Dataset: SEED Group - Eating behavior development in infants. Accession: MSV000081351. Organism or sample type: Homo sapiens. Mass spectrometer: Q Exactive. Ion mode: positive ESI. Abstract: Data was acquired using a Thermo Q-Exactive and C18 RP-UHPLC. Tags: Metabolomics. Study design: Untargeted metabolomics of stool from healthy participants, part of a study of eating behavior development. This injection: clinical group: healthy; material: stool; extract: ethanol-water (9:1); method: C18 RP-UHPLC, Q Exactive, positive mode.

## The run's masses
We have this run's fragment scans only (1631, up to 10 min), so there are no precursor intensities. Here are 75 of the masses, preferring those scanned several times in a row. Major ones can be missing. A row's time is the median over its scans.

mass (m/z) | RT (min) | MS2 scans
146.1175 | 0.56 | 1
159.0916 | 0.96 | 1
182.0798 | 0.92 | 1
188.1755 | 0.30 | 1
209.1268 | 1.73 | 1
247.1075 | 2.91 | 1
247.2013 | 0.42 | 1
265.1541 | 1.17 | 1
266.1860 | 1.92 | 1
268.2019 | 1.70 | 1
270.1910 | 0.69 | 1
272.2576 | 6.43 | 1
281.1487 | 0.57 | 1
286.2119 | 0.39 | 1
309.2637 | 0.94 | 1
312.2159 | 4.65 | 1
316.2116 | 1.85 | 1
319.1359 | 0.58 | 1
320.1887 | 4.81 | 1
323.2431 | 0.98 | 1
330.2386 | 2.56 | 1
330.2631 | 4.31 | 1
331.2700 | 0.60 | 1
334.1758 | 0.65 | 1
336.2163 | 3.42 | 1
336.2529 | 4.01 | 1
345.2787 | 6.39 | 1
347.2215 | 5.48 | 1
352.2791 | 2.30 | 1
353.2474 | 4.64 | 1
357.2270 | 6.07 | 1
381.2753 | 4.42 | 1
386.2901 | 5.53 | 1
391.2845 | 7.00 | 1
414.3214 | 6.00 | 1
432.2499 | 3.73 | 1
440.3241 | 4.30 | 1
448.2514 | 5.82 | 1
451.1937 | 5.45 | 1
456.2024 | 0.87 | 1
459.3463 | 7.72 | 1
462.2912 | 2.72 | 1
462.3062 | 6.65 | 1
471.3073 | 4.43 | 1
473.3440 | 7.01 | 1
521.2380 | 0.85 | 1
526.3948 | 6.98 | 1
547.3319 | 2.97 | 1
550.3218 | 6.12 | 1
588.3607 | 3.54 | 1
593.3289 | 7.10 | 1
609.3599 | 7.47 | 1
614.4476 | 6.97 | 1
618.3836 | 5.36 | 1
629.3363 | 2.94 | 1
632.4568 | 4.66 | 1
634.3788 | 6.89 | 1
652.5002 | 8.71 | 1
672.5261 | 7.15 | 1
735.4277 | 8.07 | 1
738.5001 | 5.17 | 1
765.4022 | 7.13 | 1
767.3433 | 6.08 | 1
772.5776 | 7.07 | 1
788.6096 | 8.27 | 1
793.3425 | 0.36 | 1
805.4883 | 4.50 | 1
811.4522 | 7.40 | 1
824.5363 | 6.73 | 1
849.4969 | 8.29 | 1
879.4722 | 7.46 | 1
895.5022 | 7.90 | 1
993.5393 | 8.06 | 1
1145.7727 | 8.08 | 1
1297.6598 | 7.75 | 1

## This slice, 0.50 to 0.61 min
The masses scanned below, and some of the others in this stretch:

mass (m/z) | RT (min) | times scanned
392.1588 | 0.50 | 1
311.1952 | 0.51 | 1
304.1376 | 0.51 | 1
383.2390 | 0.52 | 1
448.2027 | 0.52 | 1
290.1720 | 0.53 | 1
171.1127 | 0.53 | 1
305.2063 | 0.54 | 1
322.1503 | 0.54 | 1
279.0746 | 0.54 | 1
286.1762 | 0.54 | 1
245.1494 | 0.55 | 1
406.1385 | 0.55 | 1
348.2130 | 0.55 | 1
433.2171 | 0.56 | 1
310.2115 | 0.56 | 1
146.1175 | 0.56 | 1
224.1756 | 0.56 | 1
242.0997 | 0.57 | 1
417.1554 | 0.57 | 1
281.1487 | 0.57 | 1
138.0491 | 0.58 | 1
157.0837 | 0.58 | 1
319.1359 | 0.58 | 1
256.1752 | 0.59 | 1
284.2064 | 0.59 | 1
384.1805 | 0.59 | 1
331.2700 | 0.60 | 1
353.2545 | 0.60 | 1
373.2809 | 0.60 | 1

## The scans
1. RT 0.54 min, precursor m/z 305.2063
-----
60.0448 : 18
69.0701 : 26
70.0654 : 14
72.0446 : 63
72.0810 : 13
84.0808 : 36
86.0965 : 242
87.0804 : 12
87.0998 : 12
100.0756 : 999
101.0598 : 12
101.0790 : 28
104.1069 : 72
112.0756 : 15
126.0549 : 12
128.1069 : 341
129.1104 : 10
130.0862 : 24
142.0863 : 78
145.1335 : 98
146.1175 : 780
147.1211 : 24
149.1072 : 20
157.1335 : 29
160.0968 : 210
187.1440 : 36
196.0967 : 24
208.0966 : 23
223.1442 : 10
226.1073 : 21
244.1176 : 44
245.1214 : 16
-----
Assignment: Tentative composition C14H29N2O5+.
Peaks: m/z 160.0968 C7H14NO3+ (loss of C7H15NO2); m/z 146.1175 C7H16NO2+ (loss of C7H13NO3); m/z 145.1335 C7H17N2O+ (loss of C7H12O4); m/z 142.0863 C7H12NO2+ (loss of C7H17NO3); m/z 128.1069 C7H14NO+ (loss of C7H15NO4); m/z 104.1069 C5H14NO+; m/z 100.0756 C5H10NO+; m/z 86.0965 C5H12N+; m/z 72.0446 C3H6NO+

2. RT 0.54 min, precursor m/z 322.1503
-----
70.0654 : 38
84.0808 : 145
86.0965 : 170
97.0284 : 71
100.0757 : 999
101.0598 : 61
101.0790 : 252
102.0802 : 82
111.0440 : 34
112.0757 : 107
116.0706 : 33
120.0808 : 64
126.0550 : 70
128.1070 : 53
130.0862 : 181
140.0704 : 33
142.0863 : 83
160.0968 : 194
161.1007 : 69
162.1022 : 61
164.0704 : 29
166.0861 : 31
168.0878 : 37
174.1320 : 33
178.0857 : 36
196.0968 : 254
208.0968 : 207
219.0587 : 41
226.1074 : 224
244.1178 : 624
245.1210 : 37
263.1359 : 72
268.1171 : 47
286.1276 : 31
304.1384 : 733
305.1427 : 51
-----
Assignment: C13H24NO8+; most likely C13H23NO8 as [M+H]+. No structure assigned.
Peaks: m/z 304.1384 C13H22NO7+ (loss of H2O); m/z 268.1171 C13H18NO5+ (loss of 3 H2O); m/z 244.1178 C11H18NO5+ (loss of C2H6O3); m/z 226.1074 C11H16NO4+; m/z 208.0968 C11H14NO3+; m/z 196.0968 C10H14NO3+; m/z 160.0968 C7H14NO3+ (loss of C6H10O5); m/z 142.0863 C7H12NO2+ (loss of C6H12O6); m/z 130.0862 C6H12NO2+ (loss of C7H12O6); m/z 128.1070 C7H14NO+ (loss of C6H10O7); m/z 126.0550 C6H8NO2+ (loss of C7H16O6); m/z 120.0808 C8H10N+; m/z 112.0757 C6H10NO+; m/z 101.0598 C5H9O2+; m/z 100.0757 C5H10NO+; m/z 97.0284 C5H5O2+; m/z 86.0965 C5H12N+; m/z 84.0808 C5H10N+

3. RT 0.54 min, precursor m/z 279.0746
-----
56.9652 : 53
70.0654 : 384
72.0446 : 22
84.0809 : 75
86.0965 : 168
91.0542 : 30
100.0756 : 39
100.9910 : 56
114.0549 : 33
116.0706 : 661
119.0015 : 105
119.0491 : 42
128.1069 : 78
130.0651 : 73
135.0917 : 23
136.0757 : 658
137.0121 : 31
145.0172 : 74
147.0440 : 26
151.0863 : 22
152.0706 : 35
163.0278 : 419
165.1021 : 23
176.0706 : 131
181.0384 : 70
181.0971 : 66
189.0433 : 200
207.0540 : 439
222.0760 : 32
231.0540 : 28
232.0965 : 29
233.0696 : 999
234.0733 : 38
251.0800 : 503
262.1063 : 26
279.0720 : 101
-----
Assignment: Precursor loses CO to 251.0800, CH2O2 to 233.0696. By mass alone: 130.0651 C9H8N+, 116.0706 C5H10NO2+, 86.0965 C5H12N+, 84.0809 C5H10N+, 70.0654 C4H8N+. Tentative formulas, best first: C10H16ClN2O5+, score 0.09.

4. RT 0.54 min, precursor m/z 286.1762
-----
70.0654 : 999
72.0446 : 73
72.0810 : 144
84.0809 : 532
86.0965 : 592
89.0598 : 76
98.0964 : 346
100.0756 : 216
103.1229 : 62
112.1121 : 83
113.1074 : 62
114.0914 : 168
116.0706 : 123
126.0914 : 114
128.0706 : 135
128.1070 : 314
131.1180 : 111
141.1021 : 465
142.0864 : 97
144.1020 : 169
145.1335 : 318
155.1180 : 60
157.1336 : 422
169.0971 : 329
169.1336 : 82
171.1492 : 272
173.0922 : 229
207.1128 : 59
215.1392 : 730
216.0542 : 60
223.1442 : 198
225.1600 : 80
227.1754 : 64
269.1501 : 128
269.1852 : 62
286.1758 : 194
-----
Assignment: C13H24N3O4+; most likely C13H23N3O4 as [M+H]+. No structure assigned.
Peaks: m/z 286.1758 precursor; m/z 269.1501 C13H21N2O4+ (loss of NH3); m/z 227.1754 C12H23N2O2+ (loss of CHNO2); m/z 225.1600 C12H21N2O2+ (loss of CH3NO2); m/z 223.1442 C12H19N2O2+ (loss of CH5NO2); m/z 215.1392 C10H19N2O3+ (loss of C3H5NO); m/z 207.1128 C11H15N2O2+; m/z 173.0922 C7H13N2O3+ (loss of C6H11NO); m/z 171.1492 C9H19N2O+ (loss of C4H5NO3); m/z 169.1336 C9H17N2O+ (loss of C4H7NO3); m/z 169.0971 C8H13N2O2+ (loss of C5H11NO2); m/z 157.1336 C8H17N2O+ (loss of C5H7NO3); m/z 155.1180 C8H15N2O+ (loss of C5H9NO3); m/z 145.1335 C7H17N2O+ (loss of C6H7NO3); m/z 144.1020 C7H14NO2+ (loss of C6H10N2O2); m/z 142.0864 C7H12NO2+ (loss of C6H12N2O2); m/z 141.1021 C7H13N2O+ (loss of C6H11NO3); m/z 131.1180 C6H15N2O+ (loss of C7H9NO3); m/z 128.1070 C7H14NO+ (loss of C6H10N2O3); m/z 128.0706 C6H10NO2+ (loss of C7H14N2O2); m/z 126.0914 C7H12NO+ (loss of C6H12N2O3); m/z 116.0706 C5H10NO2+ (loss of C8H14N2O2); m/z 114.0914 C6H12NO+ (loss of C7H12N2O3); m/z 113.1074 C6H13N2+ (loss of C7H11NO4); m/z 112.1121 C7H14N+ (loss of C6H10N2O4); m/z 103.1229 C5H15N2+ (loss of C8H9NO4); m/z 100.0756 C5H10NO+ (loss of C8H14N2O3); m/z 98.0964 C6H12N+ (loss of C7H12N2O4); m/z 89.0598 C4H9O2+ (loss of C9H15N3O2); m/z 86.0965 C5H12N+; m/z 84.0809 C5H10N+; m/z 72.0810 C4H10N+; m/z 72.0446 C3H6NO+; m/z 70.0654 C4H8N+

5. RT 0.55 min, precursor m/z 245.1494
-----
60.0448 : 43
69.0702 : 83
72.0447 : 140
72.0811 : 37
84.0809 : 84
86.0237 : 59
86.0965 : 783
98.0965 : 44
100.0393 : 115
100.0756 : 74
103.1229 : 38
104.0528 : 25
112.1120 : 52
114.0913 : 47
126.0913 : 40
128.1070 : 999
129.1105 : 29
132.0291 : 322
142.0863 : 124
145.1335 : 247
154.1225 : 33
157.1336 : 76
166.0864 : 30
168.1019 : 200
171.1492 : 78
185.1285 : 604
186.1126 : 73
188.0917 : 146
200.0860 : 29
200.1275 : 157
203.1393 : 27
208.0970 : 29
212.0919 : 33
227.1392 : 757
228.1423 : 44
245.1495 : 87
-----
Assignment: C11H21N2O4+; most likely C11H20N2O4 as [M+H]+. No structure assigned. Class: Fatty Acyls.
Peaks: m/z 245.1495 precursor; m/z 227.1392 C11H19N2O3+ (loss of H2O); m/z 200.1275 C10H18NO3+ (loss of CH3NO); m/z 188.0917 C8H14NO4+ (loss of C3H7N); m/z 186.1126 C9H16NO3+ (loss of C2H5NO); m/z 185.1285 C9H17N2O2+ (loss of C2H4O2); m/z 171.1492 C9H19N2O+ (loss of C2H2O3); m/z 168.1019 C9H14NO2+ (loss of C2H7NO2); m/z 157.1336 C8H17N2O+ (loss of C3H4O3); m/z 145.1335 C7H17N2O+ (loss of C4H4O3); m/z 142.0863 C7H12NO2+ (loss of C4H9NO2); m/z 132.0291 C4H6NO4+ (loss of C7H15N); m/z 128.1070 C7H14NO+ (loss of C4H7NO3); m/z 126.0913 C7H12NO+ (loss of C4H9NO3); m/z 114.0913 C6H12NO+ (loss of C5H9NO3); m/z 112.1120 C7H14N+ (loss of C4H7NO4); m/z 100.0756 C5H10NO+ (loss of C6H11NO3); m/z 100.0393 C4H6NO2+ (loss of C7H15NO2); m/z 98.0965 C6H12N+ (loss of C5H9NO4); m/z 86.0965 C5H12N+ (loss of C6H9NO4); m/z 86.0237 C3H4NO2+ (loss of C8H17NO2); m/z 84.0809 C5H10N+ (loss of C6H11NO4); m/z 72.0447 C3H6NO+ (loss of C8H15NO3); m/z 69.0702 C5H9+ (loss of C6H12N2O4); m/z 60.0448 C2H6NO+ (loss of C9H15NO3)
Ranked candidates for C11H20N2O4 [M+H]+: 22% CC(=O)NCCCCCNC(=O)CCC(=O)O (in silico); 78% something else

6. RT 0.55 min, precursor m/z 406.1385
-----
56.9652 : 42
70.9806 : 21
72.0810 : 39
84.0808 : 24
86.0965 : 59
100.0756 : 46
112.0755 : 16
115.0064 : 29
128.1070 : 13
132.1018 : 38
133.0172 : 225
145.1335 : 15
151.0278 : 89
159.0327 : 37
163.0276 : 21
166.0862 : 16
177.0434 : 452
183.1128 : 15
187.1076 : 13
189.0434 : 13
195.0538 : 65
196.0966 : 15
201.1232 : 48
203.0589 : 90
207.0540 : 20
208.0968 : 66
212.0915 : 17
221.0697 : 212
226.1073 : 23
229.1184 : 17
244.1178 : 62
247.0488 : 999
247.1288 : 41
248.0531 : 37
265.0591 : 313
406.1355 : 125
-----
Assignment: By mass alone: 86.0965 C5H12N+.

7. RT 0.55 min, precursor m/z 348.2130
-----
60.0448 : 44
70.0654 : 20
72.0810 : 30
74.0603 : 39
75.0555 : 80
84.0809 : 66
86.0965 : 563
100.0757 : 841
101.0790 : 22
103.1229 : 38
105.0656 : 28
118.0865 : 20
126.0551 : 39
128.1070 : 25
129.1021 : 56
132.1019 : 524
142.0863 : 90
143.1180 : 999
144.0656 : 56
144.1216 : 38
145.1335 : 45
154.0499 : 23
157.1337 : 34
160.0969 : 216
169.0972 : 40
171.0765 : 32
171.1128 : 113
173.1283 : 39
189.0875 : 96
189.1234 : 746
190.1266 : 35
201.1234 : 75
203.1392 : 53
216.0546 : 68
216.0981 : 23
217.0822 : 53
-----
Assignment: By mass alone: 160.0969 C7H14NO3+, 144.0656 C6H10NO3+, 143.1180 C7H15N2O+, 142.0863 C7H12NO2+, 86.0965 C5H12N+, 84.0809 C5H10N+, 75.0555 C2H7N2O+. Tentative formulas, best first: C15H30N3O6+, score 0.37.

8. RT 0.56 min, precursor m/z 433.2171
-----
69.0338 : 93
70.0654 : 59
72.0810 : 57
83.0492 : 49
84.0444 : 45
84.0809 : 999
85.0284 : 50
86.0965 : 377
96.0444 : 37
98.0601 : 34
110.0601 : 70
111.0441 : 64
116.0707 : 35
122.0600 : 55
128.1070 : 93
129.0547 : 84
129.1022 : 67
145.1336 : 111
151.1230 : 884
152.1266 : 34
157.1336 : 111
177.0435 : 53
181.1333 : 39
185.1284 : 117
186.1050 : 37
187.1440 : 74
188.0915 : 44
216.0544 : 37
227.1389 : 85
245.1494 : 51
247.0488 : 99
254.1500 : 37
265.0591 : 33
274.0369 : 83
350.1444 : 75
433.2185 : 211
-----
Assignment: By mass alone: 151.1230 C9H15N2+, 145.1336 C7H17N2O+, 86.0965 C5H12N+, 85.0284 C4H5O2+, 84.0809 C5H10N+, 72.0810 C4H10N+, 70.0654 C4H8N+, 69.0338 C4H5O+. Tentative formulas, best first: C19H33N2O9+, score 0.45.

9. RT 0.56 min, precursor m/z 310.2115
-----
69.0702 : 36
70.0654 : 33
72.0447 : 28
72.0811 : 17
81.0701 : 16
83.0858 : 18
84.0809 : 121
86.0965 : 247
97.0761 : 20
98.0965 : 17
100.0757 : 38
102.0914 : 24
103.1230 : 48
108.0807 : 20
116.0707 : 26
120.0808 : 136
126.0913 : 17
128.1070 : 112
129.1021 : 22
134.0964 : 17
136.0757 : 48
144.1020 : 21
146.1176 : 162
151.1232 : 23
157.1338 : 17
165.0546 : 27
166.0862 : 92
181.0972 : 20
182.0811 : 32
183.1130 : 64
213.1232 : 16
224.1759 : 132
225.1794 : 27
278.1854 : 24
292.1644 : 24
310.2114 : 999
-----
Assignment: Tentative composition C16H28N3O3+.
Peaks: m/z 310.2114 precursor; m/z 278.1854 C15H24N3O2+ (loss of CH4O); m/z 224.1759 C12H22N3O+ (loss of C4H6O2); m/z 213.1232 C10H17N2O3+ (loss of C6H11N); m/z 183.1130 C9H15N2O2+ (loss of C7H13NO); m/z 182.0811 C9H12NO3+ (loss of C7H16N2); m/z 181.0972 C9H13N2O2+ (loss of C7H15NO); m/z 166.0862 C9H12NO2+ (loss of C7H16N2O); m/z 165.0546 C9H9O3+ (loss of C7H19N3); m/z 157.1338 C8H17N2O+ (loss of C8H11NO2); m/z 151.1232 C9H15N2+ (loss of C7H13NO3); m/z 146.1176 C7H16NO2+ (loss of C9H12N2O); m/z 144.1020 C7H14NO2+ (loss of C9H14N2O); m/z 136.0757 C8H10NO+ (loss of C8H18N2O2); m/z 134.0964 C9H12N+ (loss of C7H16N2O3); m/z 129.1021 C6H13N2O+ (loss of C10H15NO2); m/z 128.1070 C7H14NO+ (loss of C9H14N2O2); m/z 126.0913 C7H12NO+ (loss of C9H16N2O2); m/z 120.0808 C8H10N+ (loss of C8H18N2O3); m/z 116.0707 C5H10NO2+ (loss of C11H18N2O); m/z 108.0807 C7H10N+; m/z 103.1230 C5H15N2+; m/z 102.0914 C5H12NO+; m/z 100.0757 C5H10NO+; m/z 98.0965 C6H12N+; m/z 97.0761 C5H9N2+; m/z 86.0965 C5H12N+; m/z 84.0809 C5H10N+; m/z 83.0858 C6H11+; m/z 81.0701 C6H9+; m/z 72.0811 C4H10N+; m/z 72.0447 C3H6NO+; m/z 70.0654 C4H8N+; m/z 69.0702 C5H9+

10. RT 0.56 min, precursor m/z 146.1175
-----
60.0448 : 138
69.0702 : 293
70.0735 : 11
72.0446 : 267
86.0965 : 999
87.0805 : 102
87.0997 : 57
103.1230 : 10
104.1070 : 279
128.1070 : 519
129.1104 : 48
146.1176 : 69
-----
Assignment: Ion formula C7H16NO2+; adduct and structure open.
Peaks: m/z 146.1176 precursor; m/z 128.1070 C7H14NO+ (loss of H2O); m/z 104.1070 C5H14NO+ (loss of C2H2O); m/z 87.0805 C5H11O+ (loss of C2H5NO); m/z 86.0965 C5H12N+ (loss of C2H4O2); m/z 72.0446 C3H6NO+ (loss of C4H10O); m/z 69.0702 C5H9+ (loss of C2H7NO2); m/z 60.0448 C2H6NO+ (loss of C5H10O)

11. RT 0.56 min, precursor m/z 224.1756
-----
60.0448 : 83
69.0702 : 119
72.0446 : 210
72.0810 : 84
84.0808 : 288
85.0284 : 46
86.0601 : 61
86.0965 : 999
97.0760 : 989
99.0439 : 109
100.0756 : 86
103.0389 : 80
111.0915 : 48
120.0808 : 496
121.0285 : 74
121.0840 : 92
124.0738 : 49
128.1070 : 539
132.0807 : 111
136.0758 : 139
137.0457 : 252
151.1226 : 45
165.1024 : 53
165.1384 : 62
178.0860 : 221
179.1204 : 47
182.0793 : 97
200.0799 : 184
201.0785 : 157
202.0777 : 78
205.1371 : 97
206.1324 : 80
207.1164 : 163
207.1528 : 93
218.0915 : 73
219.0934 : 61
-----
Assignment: Tentative formulas, best first: C12H22N3O+, score 0.77. Top candidate: [M+H]+ of C12H21N3O. If C12H22N3O+: fragment formulas: 165.1384 C10H17N2+, 165.1024 C9H13N2O+, 151.1226 C9H15N2+, 136.0758 C8H10NO+, 132.0807 C9H10N+, 128.1070 C7H14NO+, 120.0808 C8H10N+, 111.0915 C6H11N2+, 100.0756 C5H10NO+, 97.0760 C5H9N2+, 86.0965 C5H12N+, 86.0601 C4H8NO+, 84.0808 C5H10N+, 72.0810 C4H10N+, 72.0446 C3H6NO+, 69.0702 C5H9+, 60.0448 C2H6NO+.

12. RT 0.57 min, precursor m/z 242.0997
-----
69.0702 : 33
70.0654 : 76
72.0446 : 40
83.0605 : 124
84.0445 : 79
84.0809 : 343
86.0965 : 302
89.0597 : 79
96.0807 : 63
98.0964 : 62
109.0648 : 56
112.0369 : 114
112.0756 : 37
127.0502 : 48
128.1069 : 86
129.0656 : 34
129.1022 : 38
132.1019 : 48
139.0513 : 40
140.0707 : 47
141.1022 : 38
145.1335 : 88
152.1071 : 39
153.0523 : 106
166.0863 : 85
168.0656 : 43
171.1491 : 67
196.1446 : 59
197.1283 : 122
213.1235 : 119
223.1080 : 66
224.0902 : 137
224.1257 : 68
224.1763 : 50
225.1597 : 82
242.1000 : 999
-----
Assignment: Tentative composition C9H17NNaO5+.
Peaks: m/z 242.1000 precursor; m/z 224.0902 C9H15NNaO4+ (loss of H2O); m/z 168.0656 C8H10NO3+; m/z 166.0863 C9H12NO2+; m/z 153.0523 C6H10NaO3+ (loss of C3H7NO2); m/z 140.0707 C7H10NO2+; m/z 132.1019 C6H14NO2+ (loss of C3H3NaO3); m/z 128.1069 C7H14NO+ (loss of C2H3NaO4); m/z 112.0756 C6H10NO+ (loss of C3H7NaO4); m/z 112.0369 C3H7NNaO2+ (loss of C6H10O3); m/z 109.0648 C7H9O+; m/z 98.0964 C6H12N+ (loss of C3H5NaO5); m/z 96.0807 C6H10N+ (loss of C3H7NaO5); m/z 89.0597 C4H9O2+ (loss of C5H8NNaO3); m/z 86.0965 C5H12N+ (loss of C4H5NaO5); m/z 84.0809 C5H10N+ (loss of C4H7NaO5); m/z 84.0445 C4H6NO+ (loss of C5H11NaO4); m/z 72.0446 C3H6NO+ (loss of C6H11NaO4); m/z 70.0654 C4H8N+ (loss of C5H9NaO5); m/z 69.0702 C5H9+ (loss of C4H8NNaO5)
Ranked candidates for C9H17NO5 [M+Na]+: 10% pantothenic acid, CC(C)(CO)C(O)C(=O)NCCC(=O)O; 90% something else

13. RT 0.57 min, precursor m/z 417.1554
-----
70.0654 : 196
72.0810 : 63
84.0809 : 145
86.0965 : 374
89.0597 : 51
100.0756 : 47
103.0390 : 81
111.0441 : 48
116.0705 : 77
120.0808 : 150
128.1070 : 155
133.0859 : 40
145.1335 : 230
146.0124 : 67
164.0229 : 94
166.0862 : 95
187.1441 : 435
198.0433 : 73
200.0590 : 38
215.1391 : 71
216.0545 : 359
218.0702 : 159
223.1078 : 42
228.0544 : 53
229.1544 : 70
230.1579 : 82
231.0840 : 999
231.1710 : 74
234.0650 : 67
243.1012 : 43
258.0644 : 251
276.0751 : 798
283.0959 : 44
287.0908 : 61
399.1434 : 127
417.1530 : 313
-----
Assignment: By mass alone: 120.0808 C8H10N+, 116.0705 C5H10NO2+, 103.0390 C4H7O3+, 89.0597 C4H9O2+, 86.0965 C5H12N+, 84.0809 C5H10N+, 72.0810 C4H10N+, 70.0654 C4H8N+.

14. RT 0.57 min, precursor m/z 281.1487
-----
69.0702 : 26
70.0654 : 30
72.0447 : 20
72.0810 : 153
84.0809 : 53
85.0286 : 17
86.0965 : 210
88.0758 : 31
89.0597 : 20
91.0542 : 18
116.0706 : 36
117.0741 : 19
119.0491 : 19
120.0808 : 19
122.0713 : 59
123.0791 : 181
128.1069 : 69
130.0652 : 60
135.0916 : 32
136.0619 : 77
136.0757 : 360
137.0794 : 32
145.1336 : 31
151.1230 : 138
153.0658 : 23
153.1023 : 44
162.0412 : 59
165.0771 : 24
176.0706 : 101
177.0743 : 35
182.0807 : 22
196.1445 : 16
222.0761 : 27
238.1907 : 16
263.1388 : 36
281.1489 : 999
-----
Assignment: C14H21N2O4+; most likely C14H20N2O4 as [M+H]+. No structure assigned.
Peaks: m/z 281.1489 precursor; m/z 263.1388 C14H19N2O3+ (loss of H2O); m/z 222.0761 C11H12NO4+ (loss of C3H9N); m/z 182.0807 C9H12NO3+ (loss of C5H9NO); m/z 176.0706 C10H10NO2+ (loss of C4H11NO2); m/z 153.1023 C8H13N2O+ (loss of C6H8O3); m/z 153.0658 C7H9N2O2+ (loss of C7H12O2); m/z 151.1230 C9H15N2+ (loss of C5H6O4); m/z 145.1336 C7H17N2O+ (loss of C7H4O3); m/z 136.0757 C8H10NO+ (loss of C6H11NO3); m/z 135.0916 C8H11N2+ (loss of C6H10O4); m/z 130.0652 C9H8N+ (loss of C5H13NO4); m/z 128.1069 C7H14NO+ (loss of C7H7NO3); m/z 120.0808 C8H10N+ (loss of C6H11NO4); m/z 119.0491 C8H7O+ (loss of C6H14N2O3); m/z 116.0706 C5H10NO2+ (loss of C9H11NO2); m/z 91.0542 C7H7+ (loss of C7H14N2O4); m/z 88.0758 C4H10NO+ (loss of C10H11NO3); m/z 86.0965 C5H12N+ (loss of C9H9NO4); m/z 85.0286 C4H5O2+ (loss of C10H16N2O2); m/z 84.0809 C5H10N+ (loss of C9H11NO4); m/z 72.0810 C4H10N+; m/z 72.0447 C3H6NO+; m/z 70.0654 C4H8N+; m/z 69.0702 C5H9+

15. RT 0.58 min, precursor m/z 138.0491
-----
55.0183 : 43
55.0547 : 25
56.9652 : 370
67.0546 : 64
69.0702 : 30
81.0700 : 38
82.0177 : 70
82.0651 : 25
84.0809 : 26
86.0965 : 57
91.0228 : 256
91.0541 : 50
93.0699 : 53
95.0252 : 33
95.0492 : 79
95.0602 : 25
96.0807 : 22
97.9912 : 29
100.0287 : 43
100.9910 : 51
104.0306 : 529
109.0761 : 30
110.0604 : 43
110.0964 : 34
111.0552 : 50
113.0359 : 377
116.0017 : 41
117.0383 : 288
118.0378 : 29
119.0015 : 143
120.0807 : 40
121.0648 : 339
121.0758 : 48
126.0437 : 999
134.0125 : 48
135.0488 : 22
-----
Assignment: By mass alone: 93.0699 C7H9+, 67.0546 C5H7+.

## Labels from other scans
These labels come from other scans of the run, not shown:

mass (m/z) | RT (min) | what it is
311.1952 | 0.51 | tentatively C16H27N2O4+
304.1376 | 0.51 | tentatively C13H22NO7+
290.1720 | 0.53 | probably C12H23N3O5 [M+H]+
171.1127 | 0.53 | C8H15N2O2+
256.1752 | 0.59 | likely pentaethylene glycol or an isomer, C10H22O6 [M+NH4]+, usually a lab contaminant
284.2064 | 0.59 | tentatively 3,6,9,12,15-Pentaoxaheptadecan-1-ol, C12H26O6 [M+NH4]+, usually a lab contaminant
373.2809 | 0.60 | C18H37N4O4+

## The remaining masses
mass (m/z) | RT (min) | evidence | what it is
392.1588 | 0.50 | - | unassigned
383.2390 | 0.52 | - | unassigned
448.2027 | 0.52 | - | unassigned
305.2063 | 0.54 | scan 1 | tentatively C14H29N2O5+
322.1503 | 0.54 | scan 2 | probably C13H23NO8 [M+H]+
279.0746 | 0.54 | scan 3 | unassigned
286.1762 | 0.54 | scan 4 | probably C13H23N3O4 [M+H]+
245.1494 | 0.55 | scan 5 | probably C11H20N2O4 [M+H]+
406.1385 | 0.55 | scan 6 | unassigned
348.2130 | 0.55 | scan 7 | unassigned
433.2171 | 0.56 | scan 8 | unassigned
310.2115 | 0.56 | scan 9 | tentatively C16H28N3O3+
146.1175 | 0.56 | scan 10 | C7H16NO2+
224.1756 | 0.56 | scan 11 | unassigned
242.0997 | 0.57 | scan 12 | tentatively C9H17NNaO5+
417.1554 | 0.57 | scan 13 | unassigned
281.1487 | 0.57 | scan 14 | probably C14H20N2O4 [M+H]+
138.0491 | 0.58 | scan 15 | unassigned
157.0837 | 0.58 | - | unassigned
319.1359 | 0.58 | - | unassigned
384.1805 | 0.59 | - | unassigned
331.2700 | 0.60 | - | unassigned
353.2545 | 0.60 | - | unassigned